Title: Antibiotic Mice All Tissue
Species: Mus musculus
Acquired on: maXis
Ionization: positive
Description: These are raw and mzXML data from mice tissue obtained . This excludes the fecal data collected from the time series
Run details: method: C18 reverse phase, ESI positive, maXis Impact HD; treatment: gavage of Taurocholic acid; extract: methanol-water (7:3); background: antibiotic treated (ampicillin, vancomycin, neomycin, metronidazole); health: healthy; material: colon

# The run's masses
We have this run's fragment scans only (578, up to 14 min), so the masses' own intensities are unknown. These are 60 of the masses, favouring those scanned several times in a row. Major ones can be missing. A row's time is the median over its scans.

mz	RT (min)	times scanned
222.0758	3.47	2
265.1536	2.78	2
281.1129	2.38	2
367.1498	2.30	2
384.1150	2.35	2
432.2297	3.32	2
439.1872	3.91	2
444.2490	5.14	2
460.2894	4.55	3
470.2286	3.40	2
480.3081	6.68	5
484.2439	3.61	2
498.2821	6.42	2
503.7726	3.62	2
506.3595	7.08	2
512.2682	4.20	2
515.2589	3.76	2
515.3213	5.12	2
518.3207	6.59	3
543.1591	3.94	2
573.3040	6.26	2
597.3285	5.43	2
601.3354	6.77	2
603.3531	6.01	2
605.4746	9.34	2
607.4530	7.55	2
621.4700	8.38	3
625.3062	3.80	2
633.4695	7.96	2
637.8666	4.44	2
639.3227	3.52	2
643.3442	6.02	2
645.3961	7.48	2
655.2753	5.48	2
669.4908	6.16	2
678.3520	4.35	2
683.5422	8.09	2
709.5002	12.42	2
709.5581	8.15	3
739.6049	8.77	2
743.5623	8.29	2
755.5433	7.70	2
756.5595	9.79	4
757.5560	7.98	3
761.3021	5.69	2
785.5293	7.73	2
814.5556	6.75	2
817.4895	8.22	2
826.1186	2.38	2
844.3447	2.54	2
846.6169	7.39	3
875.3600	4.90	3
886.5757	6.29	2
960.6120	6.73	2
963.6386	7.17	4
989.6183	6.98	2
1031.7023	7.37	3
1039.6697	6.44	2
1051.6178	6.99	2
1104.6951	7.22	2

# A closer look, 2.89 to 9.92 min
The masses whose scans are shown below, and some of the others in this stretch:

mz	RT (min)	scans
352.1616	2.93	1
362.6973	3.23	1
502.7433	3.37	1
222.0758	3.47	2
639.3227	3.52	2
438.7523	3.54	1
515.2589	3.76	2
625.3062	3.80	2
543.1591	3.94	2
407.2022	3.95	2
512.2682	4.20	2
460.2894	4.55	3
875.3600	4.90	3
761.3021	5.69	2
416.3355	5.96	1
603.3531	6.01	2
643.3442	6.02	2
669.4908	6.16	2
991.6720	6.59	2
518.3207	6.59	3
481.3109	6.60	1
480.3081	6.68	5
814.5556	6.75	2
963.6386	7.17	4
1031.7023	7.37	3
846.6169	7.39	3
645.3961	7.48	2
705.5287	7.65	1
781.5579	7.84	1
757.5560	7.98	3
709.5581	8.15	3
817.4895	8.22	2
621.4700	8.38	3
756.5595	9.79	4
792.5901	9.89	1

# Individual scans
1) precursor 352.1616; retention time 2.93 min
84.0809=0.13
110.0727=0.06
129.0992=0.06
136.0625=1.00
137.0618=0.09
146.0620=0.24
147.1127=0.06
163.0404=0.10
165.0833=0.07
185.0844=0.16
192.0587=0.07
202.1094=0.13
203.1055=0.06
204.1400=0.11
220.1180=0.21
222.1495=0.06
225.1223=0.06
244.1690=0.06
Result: Ion C15H22N5O5+, likely [M+H]+ of C15H21N5O5; structure open. (p = 0.78). Likely class: Purine nucleosides.
Fragment ions:
  225.1223 = C11H17N2O3+ (loss of C4H5N3O2)
  202.1094 = C12H14N2O+•
  147.1127 = C6H15N2O2+
  136.0625 = C7H8N2O+•
  84.0809 = C5H10N+
Ranked candidates for C15H21N5O5 [M+H]+:
  N-2-Hydroxycyclopentyladenosine, OCC1OC(n2cnc3c(NC4CCCC4O)ncnc32)C(O)C1O, p=12%
  other, p=88%

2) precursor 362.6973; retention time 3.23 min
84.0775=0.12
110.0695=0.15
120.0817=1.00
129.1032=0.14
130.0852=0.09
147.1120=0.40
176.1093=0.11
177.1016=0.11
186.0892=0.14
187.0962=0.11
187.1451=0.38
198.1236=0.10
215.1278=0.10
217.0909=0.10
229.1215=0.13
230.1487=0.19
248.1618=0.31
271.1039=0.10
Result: Low-mass fragments fit 147.1120 C6H15N2O2+.

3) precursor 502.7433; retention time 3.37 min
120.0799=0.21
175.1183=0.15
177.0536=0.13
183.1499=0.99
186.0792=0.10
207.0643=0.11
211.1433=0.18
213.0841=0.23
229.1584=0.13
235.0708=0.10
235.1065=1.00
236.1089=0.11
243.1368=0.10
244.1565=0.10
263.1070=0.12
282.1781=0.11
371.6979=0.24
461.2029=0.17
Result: Low-mass fragments fit 120.0799 C8H10N+.

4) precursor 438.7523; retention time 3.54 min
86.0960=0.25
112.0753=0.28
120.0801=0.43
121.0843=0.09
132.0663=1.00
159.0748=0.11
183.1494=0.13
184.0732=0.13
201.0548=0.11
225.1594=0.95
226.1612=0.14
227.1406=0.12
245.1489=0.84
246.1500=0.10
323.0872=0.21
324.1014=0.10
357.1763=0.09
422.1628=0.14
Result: Low-mass fragments fit 120.0801 C8H10N+, 112.0753 C6H10NO+, 86.0960 C5H12N+.

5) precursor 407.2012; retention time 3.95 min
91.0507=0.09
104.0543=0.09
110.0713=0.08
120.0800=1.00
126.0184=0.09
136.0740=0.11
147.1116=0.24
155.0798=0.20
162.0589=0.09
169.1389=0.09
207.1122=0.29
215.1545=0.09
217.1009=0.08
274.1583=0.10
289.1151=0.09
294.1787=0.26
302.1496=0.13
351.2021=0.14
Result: Low-mass fragments fit 126.0184 C5H4NO3+, 120.0800 C8H10N+, 110.0713 C5H8N3+.

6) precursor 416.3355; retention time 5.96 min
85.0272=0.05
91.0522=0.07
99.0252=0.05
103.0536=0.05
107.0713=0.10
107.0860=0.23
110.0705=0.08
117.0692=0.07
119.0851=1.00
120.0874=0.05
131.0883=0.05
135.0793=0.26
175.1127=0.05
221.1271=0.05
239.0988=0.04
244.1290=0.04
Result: Candidate ion formulas, none certain: C23H46NO5+ 0.09. Low-mass fragments fit 119.0851 C9H11+, 117.0692 C9H9+, 110.0705 C5H8N3+, 103.0536 C8H7+.

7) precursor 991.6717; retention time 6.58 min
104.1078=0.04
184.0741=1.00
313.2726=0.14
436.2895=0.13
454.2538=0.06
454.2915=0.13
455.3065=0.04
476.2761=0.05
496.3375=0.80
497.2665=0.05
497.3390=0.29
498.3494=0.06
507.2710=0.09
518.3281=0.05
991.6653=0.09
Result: Ion formula C48H101N2O14P2+; adduct and structure open. (p = 0.98). Likely class: Glycerophospholipids.
Fragment ions:
  991.6653 = C48H101N2O14P2+ precursor
  496.3375 = C24H51NO7P+
  476.2761 = C23H43NO7P+
  454.2915 = C21H45NO7P+
  313.2726 = C19H37O3+

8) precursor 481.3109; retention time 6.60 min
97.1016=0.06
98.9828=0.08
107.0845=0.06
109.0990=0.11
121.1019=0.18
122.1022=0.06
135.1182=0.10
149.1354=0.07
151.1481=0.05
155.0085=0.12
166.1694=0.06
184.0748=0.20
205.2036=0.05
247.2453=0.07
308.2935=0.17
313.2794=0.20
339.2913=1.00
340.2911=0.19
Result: Ion formula C23H47NO7P+; adduct and structure open. What was isolated is the M+1 isotope of that ion.

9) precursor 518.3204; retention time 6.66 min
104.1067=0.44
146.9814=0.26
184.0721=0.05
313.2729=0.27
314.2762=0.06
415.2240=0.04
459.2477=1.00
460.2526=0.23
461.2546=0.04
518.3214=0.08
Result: C24H50NO7P, [M+Na]+: LPC 16:0 or an isomer (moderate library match).
Fragment ions:
  518.3214 = C24H50NNaO7P+ precursor
  459.2477 = C21H41NaO7P+ (loss of C3H9N)
  313.2729 = C19H37O3+
  146.9814 = C2H5NaO4P+
  104.1067 = C5H14NO+

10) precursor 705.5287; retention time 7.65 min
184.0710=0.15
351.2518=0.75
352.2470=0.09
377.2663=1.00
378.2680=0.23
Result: Best ion formula, uncertain: C42H73O8+. This ion alone may not settle the call. (p = 0.64).
Fragment ions:
  377.2663 = C23H37O4+
  351.2518 = C21H35O4+

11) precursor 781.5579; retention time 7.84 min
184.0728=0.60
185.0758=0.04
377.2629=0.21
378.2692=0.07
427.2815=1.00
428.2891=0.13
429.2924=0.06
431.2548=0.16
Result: Tentatively the lipid PC 36:5 (C44H78NO8P, [M+H]+). What was isolated is the M+1 isotope of that ion. (p = 0.57)

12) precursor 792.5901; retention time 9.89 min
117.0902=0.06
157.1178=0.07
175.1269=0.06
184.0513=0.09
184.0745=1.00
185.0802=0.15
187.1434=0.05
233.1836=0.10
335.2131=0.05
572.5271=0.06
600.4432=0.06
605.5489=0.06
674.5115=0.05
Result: Probably PC O-38:6, C46H82NO7P, as [M+H]+. (p = 0.80).
Fragment ions:
  605.5489 = C39H73O4+ (loss of C7H10NO3P)
  117.0902 = C6H13O2+

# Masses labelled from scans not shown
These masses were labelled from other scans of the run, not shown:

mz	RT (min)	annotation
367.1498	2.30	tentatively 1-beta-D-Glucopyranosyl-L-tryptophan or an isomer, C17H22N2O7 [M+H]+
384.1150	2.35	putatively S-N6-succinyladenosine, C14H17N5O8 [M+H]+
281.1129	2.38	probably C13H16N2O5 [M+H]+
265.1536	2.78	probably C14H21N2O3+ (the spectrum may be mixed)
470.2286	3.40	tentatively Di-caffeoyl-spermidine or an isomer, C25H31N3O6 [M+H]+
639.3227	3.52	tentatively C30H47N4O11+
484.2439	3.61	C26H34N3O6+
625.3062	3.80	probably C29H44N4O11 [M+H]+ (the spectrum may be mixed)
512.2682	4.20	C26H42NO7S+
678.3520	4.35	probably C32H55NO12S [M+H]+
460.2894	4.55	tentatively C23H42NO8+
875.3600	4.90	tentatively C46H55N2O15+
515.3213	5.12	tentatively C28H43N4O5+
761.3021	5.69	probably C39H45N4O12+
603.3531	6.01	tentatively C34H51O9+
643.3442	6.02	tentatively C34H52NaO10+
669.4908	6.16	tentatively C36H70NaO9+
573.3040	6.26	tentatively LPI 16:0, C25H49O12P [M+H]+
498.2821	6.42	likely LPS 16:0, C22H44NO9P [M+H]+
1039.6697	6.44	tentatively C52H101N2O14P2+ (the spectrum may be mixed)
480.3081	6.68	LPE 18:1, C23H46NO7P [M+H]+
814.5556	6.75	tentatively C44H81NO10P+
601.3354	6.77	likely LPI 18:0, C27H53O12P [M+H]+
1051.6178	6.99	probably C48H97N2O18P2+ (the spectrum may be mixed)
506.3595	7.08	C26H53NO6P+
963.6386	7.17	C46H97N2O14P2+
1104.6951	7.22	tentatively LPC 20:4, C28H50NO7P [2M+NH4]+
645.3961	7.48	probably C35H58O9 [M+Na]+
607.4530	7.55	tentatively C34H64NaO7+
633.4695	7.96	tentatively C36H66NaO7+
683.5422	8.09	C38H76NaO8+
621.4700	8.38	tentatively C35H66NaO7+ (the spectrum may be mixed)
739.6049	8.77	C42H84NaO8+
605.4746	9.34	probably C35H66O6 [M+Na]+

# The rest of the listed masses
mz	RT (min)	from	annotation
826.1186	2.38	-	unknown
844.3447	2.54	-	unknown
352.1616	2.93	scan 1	probably C15H21N5O5 [M+H]+
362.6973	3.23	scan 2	unknown
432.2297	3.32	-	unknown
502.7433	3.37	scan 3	unknown
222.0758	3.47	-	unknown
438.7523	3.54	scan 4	unknown
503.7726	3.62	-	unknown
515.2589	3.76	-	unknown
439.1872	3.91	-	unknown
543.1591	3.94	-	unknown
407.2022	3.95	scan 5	unknown
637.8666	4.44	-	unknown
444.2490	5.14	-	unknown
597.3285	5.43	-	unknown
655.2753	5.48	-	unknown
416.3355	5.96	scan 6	unknown
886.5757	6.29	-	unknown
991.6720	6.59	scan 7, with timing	probably [2M+H]+ of the molecule that gives 518.3207 (tentatively LPC 16:0 or an isomer)
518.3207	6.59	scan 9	tentatively LPC 16:0 or an isomer, C24H50NO7P [M+Na]+
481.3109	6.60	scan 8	perhaps an isotope peak of C23H47NO7P+
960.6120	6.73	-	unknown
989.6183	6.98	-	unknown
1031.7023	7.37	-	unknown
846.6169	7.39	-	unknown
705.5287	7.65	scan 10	tentatively C42H73O8+
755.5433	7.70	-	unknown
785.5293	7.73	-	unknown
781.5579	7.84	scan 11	perhaps an isotope peak of C44H79NO8P+
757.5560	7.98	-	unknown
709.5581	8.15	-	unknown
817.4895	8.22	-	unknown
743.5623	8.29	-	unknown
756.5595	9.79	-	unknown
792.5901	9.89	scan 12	likely PC O-38:6, C46H82NO7P [M+H]+
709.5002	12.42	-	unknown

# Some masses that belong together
- At 6.59 min, 2 masses probably come from one molecule, tentatively LPC 16:0 or an isomer (C24H50NO7P): 518.3207 [M+Na]+ and 991.6720 [2M+H]+.